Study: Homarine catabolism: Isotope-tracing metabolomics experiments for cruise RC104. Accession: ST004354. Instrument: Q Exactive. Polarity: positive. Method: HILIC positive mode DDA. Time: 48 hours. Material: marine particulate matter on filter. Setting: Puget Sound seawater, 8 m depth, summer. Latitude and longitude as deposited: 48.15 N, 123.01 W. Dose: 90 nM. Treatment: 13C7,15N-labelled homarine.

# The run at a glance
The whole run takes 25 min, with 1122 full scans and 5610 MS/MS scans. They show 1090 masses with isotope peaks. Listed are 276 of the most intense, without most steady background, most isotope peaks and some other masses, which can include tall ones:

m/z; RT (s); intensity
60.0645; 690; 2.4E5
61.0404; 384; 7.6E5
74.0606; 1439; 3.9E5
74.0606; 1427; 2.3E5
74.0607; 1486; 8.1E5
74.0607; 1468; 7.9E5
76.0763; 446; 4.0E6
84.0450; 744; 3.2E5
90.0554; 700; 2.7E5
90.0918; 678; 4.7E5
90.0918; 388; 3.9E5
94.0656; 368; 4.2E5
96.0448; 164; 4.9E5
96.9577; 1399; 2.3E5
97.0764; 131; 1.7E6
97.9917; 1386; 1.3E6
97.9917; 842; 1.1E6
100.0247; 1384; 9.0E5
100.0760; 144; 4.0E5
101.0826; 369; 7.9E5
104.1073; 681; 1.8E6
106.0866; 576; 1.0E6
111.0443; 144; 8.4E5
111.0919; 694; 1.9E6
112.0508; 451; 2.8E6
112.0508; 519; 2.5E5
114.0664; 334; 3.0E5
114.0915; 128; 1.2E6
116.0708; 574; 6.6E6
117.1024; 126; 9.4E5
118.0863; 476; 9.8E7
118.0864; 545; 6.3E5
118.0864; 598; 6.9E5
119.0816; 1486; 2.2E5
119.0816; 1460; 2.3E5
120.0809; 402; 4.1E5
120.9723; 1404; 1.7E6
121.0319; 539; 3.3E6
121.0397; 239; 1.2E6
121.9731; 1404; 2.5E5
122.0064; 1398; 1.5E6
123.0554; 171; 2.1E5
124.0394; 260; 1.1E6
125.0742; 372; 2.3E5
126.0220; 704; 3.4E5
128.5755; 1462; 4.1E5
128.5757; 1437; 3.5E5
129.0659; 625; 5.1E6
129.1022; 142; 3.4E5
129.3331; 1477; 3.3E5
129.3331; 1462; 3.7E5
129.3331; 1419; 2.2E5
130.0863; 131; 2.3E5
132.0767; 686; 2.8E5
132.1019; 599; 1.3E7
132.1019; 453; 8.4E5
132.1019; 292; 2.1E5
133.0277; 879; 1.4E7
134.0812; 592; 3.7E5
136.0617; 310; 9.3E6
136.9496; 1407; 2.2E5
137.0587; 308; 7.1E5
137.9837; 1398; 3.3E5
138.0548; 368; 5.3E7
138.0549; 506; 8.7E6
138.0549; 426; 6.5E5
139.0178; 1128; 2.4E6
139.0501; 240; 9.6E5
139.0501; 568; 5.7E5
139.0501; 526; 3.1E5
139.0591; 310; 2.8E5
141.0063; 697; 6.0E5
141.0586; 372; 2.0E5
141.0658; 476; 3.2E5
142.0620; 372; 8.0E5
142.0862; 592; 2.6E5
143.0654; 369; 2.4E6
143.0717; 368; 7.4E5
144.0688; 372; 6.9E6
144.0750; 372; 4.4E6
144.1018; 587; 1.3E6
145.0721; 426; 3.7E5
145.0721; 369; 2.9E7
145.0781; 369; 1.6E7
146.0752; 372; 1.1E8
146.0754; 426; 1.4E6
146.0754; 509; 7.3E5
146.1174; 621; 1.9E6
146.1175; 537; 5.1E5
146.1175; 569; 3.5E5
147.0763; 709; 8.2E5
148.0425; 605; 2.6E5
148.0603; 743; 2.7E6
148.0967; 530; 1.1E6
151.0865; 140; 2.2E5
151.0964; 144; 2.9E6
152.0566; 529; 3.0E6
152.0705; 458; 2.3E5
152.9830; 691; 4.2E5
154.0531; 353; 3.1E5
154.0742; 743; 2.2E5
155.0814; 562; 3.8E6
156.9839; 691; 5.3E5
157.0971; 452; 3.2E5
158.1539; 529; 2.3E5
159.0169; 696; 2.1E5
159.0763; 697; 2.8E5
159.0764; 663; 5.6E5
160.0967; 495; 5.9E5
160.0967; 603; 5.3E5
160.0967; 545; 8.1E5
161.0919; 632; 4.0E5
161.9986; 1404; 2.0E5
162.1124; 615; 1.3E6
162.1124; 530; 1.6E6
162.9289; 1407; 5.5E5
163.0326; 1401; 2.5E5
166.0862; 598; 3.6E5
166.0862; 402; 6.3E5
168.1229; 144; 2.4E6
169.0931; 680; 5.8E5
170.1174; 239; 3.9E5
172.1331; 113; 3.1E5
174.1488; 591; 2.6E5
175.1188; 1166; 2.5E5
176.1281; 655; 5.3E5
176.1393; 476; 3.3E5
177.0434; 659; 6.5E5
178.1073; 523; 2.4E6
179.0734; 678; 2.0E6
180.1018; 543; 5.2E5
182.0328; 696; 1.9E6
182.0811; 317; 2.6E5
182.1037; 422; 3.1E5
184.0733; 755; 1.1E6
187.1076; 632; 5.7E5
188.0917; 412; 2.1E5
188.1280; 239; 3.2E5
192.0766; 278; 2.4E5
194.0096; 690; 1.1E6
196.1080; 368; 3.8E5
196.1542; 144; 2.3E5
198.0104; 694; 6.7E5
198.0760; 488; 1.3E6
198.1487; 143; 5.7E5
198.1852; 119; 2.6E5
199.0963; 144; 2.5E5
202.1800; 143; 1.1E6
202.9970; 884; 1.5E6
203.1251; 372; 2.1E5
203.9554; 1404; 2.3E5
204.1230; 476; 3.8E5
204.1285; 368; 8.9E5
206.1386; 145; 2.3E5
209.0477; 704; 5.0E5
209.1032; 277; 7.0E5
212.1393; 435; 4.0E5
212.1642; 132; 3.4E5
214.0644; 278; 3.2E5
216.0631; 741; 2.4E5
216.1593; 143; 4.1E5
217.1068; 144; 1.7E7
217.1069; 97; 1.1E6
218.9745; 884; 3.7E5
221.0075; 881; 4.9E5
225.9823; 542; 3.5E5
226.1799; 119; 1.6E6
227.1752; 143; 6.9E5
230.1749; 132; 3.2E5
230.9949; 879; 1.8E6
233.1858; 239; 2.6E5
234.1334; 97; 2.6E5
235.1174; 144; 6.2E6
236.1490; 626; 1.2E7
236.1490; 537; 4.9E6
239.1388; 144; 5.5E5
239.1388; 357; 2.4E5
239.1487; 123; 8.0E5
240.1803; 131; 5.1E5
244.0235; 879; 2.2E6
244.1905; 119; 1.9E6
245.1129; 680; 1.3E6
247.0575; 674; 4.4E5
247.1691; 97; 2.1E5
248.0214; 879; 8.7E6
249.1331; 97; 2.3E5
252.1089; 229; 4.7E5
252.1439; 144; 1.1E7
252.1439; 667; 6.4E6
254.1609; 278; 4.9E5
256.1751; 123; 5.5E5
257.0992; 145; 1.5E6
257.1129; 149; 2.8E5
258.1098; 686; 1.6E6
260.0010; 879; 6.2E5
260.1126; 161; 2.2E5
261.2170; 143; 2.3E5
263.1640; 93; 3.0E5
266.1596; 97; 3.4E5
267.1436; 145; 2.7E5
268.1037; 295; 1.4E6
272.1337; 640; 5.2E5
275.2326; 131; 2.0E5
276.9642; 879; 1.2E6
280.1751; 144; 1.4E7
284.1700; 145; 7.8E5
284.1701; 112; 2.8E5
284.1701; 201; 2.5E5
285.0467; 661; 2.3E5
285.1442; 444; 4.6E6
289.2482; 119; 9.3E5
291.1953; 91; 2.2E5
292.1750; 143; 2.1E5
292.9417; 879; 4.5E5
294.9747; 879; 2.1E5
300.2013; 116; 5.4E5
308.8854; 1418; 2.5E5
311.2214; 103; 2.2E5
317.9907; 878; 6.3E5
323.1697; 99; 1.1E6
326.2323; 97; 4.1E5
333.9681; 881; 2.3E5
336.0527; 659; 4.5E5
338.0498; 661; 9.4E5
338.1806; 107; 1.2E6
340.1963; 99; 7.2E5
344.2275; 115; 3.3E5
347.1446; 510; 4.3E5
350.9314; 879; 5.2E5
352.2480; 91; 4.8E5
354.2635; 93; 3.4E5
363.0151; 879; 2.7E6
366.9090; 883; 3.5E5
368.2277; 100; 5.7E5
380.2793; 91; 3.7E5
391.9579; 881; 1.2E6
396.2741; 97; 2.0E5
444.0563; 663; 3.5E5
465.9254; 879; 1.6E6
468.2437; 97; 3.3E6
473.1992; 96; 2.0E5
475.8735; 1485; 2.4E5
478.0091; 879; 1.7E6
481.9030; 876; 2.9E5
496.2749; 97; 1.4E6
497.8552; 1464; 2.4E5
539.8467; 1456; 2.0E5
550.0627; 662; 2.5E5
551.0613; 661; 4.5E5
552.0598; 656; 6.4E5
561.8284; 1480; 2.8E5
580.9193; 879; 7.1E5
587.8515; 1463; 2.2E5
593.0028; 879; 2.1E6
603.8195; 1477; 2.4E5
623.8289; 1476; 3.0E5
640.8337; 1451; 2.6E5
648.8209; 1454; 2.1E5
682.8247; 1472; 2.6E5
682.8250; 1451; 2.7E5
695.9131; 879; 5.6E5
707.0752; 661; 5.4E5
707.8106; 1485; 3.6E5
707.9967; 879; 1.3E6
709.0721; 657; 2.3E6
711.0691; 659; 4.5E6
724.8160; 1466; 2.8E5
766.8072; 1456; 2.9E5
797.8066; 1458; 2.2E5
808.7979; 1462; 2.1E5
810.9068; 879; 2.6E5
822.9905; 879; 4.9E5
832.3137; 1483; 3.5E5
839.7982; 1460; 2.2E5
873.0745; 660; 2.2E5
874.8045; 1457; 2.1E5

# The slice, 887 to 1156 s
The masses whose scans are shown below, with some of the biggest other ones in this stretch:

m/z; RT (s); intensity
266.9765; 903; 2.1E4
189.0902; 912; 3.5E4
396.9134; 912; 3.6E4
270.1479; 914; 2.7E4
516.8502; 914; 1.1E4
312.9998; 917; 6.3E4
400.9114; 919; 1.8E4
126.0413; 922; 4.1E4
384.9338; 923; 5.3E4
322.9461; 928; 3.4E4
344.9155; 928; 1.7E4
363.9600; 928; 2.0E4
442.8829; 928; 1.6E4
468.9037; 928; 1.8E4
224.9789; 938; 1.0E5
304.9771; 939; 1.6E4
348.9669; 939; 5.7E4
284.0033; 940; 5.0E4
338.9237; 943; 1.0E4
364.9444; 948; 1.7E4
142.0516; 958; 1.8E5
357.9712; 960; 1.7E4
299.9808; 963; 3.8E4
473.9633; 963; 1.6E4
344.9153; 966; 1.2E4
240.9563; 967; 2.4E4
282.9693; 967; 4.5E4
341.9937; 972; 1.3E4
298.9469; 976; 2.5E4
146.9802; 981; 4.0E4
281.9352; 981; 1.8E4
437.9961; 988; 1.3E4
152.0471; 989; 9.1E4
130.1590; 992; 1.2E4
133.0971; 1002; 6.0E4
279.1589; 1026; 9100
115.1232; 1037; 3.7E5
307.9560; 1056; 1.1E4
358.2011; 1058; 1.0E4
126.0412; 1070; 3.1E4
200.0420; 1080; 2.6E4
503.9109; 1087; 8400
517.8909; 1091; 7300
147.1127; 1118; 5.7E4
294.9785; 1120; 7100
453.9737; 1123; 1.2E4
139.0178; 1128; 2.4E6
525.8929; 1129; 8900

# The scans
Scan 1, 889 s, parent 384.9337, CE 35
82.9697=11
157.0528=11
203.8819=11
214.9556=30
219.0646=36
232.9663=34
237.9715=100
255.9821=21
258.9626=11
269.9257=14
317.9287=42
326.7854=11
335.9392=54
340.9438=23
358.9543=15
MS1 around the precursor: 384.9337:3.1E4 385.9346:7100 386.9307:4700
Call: Reads as inorganic or metal-containing ion.

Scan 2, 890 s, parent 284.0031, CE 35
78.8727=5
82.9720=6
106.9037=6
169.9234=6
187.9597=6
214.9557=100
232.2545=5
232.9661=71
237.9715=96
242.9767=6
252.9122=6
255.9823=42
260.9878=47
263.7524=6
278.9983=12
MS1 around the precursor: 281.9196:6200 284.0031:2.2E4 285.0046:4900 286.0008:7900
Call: Reads as inorganic or metal-containing ion.

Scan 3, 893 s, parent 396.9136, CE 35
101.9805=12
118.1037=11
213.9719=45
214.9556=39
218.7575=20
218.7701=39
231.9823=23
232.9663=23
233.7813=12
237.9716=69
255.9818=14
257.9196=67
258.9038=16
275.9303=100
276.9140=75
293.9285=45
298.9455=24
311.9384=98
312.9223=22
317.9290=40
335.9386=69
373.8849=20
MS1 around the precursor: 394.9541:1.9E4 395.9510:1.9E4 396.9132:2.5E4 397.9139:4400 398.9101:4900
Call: Reads as inorganic or metal-containing ion.

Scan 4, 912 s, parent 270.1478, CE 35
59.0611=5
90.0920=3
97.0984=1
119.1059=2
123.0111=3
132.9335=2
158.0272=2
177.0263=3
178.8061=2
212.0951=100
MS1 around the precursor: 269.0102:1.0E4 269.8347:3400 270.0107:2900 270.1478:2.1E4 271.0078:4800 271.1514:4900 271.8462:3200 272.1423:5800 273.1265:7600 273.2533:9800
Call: Formula candidates: C9H24N3O4S+ 0.40.

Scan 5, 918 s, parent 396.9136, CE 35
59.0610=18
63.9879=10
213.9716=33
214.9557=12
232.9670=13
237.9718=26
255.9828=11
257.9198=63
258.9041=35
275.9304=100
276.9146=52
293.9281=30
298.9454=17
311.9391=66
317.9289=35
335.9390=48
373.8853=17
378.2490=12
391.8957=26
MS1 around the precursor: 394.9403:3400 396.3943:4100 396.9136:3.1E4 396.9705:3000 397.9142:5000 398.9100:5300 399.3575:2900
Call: Reads as inorganic or metal-containing ion.

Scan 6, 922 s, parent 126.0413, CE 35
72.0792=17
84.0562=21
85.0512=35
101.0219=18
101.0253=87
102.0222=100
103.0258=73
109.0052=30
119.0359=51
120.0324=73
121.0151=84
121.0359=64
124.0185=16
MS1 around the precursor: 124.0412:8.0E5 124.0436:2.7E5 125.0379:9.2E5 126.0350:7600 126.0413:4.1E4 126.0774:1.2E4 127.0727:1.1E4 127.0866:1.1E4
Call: Unknown.

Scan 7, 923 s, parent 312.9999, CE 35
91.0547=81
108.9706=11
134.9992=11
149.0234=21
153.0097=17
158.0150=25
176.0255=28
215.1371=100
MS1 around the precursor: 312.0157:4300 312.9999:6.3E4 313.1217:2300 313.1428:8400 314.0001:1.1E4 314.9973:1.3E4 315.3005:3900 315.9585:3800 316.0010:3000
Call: Fragments with one fitting formula: 149.0234 C8H5O3+, 91.0547 C7H7+. Possible markers: 149.0234 (phthalate), 91.0547 (benzyl or tropylium).

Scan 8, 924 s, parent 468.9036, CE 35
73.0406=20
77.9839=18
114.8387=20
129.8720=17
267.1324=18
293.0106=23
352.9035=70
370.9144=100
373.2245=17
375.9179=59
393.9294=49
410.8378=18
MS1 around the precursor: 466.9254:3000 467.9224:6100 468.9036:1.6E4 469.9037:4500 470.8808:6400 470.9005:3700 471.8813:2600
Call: Reads as inorganic or metal-containing ion.

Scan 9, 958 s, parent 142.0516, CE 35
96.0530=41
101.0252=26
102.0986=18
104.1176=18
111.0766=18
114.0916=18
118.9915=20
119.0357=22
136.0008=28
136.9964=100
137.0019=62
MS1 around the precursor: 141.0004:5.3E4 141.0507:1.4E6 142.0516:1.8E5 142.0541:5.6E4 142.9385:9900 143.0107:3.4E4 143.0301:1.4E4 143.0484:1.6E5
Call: Unknown.

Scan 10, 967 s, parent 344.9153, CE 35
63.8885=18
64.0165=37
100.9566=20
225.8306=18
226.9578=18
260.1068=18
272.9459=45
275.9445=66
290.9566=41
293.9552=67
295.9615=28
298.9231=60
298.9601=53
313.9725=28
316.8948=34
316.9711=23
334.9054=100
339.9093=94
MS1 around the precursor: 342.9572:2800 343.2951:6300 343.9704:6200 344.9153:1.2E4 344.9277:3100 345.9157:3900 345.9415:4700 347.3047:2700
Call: Reads as inorganic or metal-containing ion.

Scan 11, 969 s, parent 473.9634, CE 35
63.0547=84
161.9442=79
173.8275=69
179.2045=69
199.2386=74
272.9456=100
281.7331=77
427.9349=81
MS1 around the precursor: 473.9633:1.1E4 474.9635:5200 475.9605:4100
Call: Reads as inorganic or metal-containing ion.

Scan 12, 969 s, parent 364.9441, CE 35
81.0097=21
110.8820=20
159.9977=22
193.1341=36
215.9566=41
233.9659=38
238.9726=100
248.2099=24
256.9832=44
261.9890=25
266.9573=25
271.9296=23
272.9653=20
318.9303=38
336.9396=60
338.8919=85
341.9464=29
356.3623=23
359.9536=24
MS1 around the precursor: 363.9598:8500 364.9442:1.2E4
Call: Reads as inorganic or metal-containing ion.

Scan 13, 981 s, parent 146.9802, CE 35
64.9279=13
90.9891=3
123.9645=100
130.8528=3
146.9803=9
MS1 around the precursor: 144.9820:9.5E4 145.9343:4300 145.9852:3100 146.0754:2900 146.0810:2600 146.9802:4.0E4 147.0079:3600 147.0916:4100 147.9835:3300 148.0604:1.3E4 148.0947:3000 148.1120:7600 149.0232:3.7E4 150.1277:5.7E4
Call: Reads as inorganic or metal-containing ion.

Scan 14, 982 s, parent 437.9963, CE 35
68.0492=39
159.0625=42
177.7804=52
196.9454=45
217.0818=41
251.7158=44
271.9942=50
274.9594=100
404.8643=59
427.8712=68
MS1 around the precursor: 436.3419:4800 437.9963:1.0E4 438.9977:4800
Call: Reads as inorganic or metal-containing ion.

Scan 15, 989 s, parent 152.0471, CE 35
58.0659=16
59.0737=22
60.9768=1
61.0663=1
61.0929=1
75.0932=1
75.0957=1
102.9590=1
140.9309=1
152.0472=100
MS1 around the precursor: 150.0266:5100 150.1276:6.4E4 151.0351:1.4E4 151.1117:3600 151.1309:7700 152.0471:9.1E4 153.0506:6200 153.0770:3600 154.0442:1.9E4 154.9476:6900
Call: Likely formula C6H11NO ([M+K]+, ion C6H11KNO+). Another ion of the same compound would help confirm this.
Peak formulas, by exact mass:
  m/z 58.0659 C3H8N+ (loss of C3H3KO)
  m/z 152.0472 C6H11KNO+ precursor

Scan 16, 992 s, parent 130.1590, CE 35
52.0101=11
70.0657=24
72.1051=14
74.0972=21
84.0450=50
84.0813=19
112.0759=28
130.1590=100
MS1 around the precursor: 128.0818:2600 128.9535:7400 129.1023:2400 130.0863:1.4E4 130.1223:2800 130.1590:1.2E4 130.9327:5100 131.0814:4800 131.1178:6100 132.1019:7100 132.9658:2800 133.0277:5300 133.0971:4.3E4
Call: Best ion formula, uncertain: C8H20N+. The spectrum may be mixed.

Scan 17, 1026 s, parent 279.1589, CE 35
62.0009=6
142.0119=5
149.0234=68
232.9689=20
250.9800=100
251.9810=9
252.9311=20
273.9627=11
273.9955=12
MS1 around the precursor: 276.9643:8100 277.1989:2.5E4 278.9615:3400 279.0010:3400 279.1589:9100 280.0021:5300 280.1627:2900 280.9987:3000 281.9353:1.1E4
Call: Composition C16H23O4+; not identified further. Much of the strong signal is not assigned to this ion.

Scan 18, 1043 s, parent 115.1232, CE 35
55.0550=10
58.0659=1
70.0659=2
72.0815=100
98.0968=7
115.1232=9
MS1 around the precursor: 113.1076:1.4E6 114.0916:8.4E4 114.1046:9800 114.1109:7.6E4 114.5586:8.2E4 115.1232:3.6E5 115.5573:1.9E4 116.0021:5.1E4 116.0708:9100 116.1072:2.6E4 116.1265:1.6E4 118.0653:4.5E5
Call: Likely formula C6H14N2 ([M+H]+, ion C6H15N2+).
Possible structures for C6H14N2 [M+H]+ (probability):
  2,4,5-trimethylimidazolidine, CC1NC(C)C(C)N1 (5%)
  2-methyl-1,3-diazepane, CC1NCCCCN1 (4%)
  N'-ethenylbutane-1,4-diamine, C=CNCCCCN (4%)
  2-(aziridin-1-yl)-2-methylpropan-1-amine, CC(C)(CN)N1CC1 (3%)
  other (84%)
Peak formulas, by exact mass:
  m/z 55.0550 C4H7+ (loss of C2H8N2)
  m/z 72.0815 C4H10N+ (loss of C2H5N)
  m/z 98.0968 C6H12N+ (loss of NH3)
  m/z 115.1232 C6H15N2+ precursor

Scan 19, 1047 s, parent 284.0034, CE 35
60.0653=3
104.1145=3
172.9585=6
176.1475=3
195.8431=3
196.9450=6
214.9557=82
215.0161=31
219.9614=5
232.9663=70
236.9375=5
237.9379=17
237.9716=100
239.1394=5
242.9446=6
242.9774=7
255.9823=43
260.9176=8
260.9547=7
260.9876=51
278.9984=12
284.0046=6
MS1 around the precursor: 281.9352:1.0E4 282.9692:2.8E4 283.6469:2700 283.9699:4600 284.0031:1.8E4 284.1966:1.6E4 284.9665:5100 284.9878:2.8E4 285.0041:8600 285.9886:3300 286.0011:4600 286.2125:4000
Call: Reads as inorganic or metal-containing ion. The spectrum may be mixed.

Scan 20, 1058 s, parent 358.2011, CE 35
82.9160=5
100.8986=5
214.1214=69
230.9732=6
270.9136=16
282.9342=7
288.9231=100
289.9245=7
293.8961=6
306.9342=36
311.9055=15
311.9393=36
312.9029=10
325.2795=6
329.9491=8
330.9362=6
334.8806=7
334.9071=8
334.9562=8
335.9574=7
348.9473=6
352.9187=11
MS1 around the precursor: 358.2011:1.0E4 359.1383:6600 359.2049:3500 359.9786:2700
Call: Best ion formula, uncertain: C21H28NO4+. Much of the strong signal is not assigned to this ion.

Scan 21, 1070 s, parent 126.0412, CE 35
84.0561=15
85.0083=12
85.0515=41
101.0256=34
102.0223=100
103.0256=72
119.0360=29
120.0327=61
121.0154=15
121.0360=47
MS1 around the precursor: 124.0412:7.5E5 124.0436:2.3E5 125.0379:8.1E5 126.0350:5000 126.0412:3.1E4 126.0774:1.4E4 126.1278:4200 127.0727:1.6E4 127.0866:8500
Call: No confident match or formula.

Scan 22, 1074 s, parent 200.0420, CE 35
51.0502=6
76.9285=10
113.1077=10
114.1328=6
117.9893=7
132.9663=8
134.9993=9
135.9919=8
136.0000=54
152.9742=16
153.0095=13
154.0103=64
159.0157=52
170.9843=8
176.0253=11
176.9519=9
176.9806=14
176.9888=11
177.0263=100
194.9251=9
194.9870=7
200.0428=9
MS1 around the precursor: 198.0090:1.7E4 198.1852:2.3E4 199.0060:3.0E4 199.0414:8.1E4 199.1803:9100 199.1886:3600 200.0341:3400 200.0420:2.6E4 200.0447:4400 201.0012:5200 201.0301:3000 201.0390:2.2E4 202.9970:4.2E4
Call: No annotation.

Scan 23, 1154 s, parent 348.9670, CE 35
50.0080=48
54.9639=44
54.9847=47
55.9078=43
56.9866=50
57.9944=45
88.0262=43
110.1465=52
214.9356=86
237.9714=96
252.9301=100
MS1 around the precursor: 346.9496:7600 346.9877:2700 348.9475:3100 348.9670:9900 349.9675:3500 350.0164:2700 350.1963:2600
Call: Reads as inorganic or metal-containing ion.

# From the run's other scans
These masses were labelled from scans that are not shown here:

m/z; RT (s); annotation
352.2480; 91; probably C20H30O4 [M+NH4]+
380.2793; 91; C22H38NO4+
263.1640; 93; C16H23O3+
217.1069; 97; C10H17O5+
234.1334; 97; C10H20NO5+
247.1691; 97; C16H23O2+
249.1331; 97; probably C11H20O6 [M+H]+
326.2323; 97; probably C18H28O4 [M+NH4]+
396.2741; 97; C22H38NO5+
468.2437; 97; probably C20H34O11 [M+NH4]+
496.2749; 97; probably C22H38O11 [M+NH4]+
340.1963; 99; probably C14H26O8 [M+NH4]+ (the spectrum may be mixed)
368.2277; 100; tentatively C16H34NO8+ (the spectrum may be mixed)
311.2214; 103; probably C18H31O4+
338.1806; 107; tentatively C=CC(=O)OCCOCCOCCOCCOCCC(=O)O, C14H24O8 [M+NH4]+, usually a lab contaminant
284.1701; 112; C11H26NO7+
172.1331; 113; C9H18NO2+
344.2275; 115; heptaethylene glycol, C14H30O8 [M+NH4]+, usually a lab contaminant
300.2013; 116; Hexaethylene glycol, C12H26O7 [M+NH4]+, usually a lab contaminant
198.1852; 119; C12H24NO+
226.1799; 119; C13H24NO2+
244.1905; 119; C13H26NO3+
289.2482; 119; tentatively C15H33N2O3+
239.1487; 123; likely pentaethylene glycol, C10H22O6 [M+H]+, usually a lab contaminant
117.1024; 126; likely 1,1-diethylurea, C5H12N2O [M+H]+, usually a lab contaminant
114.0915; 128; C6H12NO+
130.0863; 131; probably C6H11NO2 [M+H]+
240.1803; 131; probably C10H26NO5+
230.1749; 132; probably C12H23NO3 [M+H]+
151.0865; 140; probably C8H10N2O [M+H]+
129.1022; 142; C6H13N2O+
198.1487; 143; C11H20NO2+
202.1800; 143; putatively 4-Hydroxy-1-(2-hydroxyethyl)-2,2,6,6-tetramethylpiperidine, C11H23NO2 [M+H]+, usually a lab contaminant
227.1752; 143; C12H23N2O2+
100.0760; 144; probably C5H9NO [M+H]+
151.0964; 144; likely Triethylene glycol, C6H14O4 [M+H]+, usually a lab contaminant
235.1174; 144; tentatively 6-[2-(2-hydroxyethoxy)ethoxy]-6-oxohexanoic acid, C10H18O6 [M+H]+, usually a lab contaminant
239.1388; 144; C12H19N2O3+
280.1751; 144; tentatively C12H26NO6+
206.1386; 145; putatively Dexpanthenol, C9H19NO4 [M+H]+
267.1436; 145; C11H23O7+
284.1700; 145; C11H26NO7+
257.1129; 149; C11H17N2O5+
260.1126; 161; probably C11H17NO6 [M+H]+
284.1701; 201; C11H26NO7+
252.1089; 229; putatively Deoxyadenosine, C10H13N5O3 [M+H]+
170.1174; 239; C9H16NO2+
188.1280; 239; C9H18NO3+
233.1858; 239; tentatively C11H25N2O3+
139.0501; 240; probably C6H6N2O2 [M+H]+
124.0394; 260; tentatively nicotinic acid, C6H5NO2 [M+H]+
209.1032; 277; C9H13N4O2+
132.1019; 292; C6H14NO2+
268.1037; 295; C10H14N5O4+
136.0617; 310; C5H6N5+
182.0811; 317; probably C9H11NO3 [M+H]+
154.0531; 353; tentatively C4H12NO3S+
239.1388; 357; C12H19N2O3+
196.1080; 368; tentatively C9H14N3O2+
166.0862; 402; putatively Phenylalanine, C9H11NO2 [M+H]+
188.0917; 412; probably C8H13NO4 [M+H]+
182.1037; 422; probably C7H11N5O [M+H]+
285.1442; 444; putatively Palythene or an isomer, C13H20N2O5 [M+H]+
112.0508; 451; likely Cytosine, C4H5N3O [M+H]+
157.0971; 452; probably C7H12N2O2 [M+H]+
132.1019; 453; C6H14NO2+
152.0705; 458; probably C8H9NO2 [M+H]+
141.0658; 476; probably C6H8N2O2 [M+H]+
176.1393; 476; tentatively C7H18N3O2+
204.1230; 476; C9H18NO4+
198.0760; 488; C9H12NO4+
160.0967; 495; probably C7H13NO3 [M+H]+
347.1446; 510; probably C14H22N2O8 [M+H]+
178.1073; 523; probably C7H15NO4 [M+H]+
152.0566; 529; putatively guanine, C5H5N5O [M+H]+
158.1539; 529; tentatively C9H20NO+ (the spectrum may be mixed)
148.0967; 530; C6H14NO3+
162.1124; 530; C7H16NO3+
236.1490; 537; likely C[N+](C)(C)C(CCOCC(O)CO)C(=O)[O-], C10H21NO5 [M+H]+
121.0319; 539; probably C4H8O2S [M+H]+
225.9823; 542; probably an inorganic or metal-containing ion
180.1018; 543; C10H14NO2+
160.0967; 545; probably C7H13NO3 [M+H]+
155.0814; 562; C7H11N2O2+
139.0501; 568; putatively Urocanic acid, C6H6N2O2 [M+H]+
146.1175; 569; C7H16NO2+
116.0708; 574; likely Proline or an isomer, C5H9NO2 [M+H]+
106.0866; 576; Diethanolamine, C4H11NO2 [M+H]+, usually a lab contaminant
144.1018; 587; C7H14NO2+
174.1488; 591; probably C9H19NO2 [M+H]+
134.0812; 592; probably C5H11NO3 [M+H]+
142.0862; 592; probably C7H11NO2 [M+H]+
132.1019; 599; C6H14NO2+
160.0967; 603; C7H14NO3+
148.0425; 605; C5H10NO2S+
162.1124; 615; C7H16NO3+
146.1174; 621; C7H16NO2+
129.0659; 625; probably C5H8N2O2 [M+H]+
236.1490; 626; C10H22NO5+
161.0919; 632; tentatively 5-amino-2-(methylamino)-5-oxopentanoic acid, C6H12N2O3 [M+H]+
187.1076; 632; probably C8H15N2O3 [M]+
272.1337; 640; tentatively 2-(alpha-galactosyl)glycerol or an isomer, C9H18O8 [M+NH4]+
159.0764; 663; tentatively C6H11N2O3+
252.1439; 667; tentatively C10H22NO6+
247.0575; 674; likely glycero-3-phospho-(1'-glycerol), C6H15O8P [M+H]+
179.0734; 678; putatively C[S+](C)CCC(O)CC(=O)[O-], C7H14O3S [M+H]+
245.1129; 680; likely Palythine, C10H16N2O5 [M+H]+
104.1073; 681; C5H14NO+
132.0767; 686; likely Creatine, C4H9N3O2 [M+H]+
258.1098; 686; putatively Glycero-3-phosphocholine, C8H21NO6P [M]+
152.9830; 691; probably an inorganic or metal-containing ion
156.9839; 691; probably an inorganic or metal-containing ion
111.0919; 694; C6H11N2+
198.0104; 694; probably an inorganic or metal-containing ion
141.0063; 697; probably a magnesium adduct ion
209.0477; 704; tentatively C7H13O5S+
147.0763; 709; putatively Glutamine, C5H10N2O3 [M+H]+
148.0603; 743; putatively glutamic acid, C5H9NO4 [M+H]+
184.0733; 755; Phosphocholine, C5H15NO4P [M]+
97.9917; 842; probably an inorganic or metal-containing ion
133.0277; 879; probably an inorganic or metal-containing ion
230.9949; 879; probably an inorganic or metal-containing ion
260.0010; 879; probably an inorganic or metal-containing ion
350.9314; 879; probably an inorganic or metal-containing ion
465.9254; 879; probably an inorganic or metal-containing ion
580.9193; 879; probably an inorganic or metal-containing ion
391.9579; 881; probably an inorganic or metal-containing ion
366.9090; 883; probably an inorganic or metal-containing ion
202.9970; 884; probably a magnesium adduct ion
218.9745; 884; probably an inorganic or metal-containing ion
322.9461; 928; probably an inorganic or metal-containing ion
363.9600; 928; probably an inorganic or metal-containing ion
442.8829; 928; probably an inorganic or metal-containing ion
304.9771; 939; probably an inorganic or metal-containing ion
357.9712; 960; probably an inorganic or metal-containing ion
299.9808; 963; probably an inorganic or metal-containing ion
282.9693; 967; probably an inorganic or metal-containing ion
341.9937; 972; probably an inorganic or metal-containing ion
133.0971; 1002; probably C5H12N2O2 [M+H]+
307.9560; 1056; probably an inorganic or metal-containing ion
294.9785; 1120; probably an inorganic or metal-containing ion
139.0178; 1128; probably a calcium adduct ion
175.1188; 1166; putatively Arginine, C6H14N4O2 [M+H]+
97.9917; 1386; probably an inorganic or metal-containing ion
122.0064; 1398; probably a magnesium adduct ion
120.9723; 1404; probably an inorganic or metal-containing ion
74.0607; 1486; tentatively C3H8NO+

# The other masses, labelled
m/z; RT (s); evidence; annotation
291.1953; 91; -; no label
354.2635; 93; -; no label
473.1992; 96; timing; probably [M+Na]+ of the molecule that gives 468.2437 (C20H34O11)
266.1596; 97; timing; probably [M+NH4]+ of the molecule that gives 249.1331 (C11H20O6)
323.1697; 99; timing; probably [M+H]+ of the molecule that gives 340.1963 (C14H26O8)
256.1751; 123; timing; probably [M+NH4]+ of the molecule that gives 239.1487 (likely pentaethylene glycol), usually a lab contaminant
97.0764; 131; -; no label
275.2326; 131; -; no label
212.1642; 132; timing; probably [M+H-H2O]+ of the molecule that gives 230.1749 (C12H23NO3)
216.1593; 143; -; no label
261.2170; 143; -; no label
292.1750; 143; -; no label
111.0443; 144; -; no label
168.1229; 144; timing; probably [M+NH4]+ of the molecule that gives 151.0964 (likely Triethylene glycol), usually a lab contaminant
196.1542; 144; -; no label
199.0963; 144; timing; probably [M+H-2H2O]+ of the molecule that gives 235.1174 (C10H18O6), usually a lab contaminant
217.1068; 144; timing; probably [M+H-H2O]+ of the molecule that gives 235.1174 (C10H18O6), usually a lab contaminant
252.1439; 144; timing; probably [M+NH4]+ of the molecule that gives 235.1174 (C10H18O6), usually a lab contaminant
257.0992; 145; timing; probably [M+Na]+ of the molecule that gives 235.1174 (C10H18O6), usually a lab contaminant
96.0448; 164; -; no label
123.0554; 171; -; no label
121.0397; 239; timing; probably [M+H-H2O]+ of the molecule that gives 139.0501 (C6H6N2O2)
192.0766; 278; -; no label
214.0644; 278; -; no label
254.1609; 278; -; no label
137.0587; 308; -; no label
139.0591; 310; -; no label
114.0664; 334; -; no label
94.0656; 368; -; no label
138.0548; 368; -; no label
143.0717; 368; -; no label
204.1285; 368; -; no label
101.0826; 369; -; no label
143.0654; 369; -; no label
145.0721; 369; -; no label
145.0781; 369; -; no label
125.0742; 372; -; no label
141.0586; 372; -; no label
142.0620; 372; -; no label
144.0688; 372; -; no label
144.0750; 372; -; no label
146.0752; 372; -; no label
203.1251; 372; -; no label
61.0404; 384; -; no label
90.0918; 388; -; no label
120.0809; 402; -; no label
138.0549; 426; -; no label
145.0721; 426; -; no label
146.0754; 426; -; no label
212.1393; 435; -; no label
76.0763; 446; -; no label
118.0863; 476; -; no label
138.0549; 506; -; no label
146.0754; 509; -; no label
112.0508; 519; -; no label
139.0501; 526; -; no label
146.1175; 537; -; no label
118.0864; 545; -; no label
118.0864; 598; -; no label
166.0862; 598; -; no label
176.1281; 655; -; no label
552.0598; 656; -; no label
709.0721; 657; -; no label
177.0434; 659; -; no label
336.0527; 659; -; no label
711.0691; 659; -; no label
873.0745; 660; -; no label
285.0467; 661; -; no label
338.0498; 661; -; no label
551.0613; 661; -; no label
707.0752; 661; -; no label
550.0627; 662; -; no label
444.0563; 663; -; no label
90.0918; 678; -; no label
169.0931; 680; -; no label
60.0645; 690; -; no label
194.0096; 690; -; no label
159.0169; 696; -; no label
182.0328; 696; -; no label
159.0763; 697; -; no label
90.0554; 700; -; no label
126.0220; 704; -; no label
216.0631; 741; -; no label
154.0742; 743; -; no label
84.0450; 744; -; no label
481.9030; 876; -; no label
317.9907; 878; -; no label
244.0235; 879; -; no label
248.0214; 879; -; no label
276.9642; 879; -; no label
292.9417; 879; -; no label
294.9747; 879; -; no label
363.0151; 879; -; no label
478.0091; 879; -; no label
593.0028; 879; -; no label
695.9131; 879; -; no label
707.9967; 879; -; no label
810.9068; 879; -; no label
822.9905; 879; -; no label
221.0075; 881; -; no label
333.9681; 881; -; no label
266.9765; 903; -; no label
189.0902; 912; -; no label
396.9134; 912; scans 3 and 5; probably an inorganic or metal-containing ion
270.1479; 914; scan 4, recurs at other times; no label (perhaps background, or a peak's tail)
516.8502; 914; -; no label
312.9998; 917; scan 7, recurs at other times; no label (perhaps background, or a peak's tail)
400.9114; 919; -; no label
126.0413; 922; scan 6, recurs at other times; no label (perhaps background, or a peak's tail)
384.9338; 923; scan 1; probably an inorganic or metal-containing ion
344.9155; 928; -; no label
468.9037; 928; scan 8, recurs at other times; probably an inorganic or metal-containing ion (perhaps background, or a peak's tail)
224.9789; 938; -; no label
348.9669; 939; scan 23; probably an inorganic or metal-containing ion
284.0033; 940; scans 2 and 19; probably an inorganic or metal-containing ion
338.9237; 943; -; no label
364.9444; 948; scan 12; probably an inorganic or metal-containing ion
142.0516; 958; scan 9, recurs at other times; no label (perhaps background, or a peak's tail)
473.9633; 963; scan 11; probably an inorganic or metal-containing ion
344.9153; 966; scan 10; probably an inorganic or metal-containing ion
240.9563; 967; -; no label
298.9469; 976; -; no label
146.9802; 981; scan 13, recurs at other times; probably an inorganic or metal-containing ion (perhaps background, or a peak's tail)
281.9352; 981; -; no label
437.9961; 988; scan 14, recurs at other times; probably an inorganic or metal-containing ion (perhaps background, or a peak's tail)
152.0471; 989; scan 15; probably C6H11NO [M+K]+
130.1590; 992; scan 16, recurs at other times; tentatively C8H20N+ (the spectrum may be mixed) (perhaps background, or a peak's tail)
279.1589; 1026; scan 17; probably C16H23O4+ (the spectrum may be mixed)
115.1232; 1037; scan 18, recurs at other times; probably C6H14N2 [M+H]+ (perhaps background, or a peak's tail)
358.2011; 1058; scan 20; tentatively C21H28NO4+ (the spectrum may be mixed)
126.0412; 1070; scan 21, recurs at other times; no label (perhaps background, or a peak's tail)
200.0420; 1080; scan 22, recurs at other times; no label (perhaps background, or a peak's tail)
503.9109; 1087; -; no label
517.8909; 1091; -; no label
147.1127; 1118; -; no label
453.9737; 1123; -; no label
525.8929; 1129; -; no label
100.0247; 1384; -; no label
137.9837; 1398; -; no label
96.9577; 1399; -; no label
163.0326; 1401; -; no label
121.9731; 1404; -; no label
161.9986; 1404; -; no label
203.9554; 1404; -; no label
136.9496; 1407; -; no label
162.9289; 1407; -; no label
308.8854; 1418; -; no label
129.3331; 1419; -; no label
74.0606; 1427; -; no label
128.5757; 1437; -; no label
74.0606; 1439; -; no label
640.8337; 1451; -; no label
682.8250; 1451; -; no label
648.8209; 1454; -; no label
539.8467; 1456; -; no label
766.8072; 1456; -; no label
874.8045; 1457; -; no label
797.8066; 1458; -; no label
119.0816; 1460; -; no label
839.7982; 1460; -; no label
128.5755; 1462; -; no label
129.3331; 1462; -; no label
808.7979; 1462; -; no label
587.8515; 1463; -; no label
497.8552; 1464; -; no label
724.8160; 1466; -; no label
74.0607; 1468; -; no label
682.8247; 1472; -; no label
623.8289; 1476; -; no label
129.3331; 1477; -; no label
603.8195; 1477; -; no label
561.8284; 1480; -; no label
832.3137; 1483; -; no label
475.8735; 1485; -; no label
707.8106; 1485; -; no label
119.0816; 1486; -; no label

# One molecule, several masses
- At 97 s, 2 masses probably come from one molecule, C20H34O11: 468.2437 [M+NH4]+ and 473.1992 [M+Na]+.
- At 97 s, 2 masses probably come from one molecule, C11H20O6: 249.1331 [M+H]+ and 266.1596 [M+NH4]+.
- At 99 s, 2 masses probably come from one molecule, C14H26O8: 340.1963 [M+NH4]+ and 323.1697 [M+H]+.
- At 123 s, 2 masses probably come from one molecule, likely pentaethylene glycol (C10H22O6), usually a lab contaminant: 239.1487 [M+H]+ and 256.1751 [M+NH4]+.
- At 132 s, 2 masses probably come from one molecule, C12H23NO3: 230.1749 [M+H]+ and 212.1642 [M+H-H2O]+.
- At 144 s, 2 masses probably come from one molecule, likely Triethylene glycol (C6H14O4), usually a lab contaminant: 151.0964 [M+H]+ and 168.1229 [M+NH4]+.
- At 144 s, 5 masses probably come from one molecule, tentatively 6-[2-(2-hydroxyethoxy)ethoxy]-6-oxohexanoic acid (C10H18O6), usually a lab contaminant: 235.1174 [M+H]+, 257.0992 [M+Na]+, 252.1439 [M+NH4]+, 217.1068 [M+H-H2O]+ and 199.0963 [M+H-2H2O]+.
- At 240 s, 2 masses probably come from one molecule, C6H6N2O2: 139.0501 [M+H]+ and 121.0397 [M+H-H2O]+.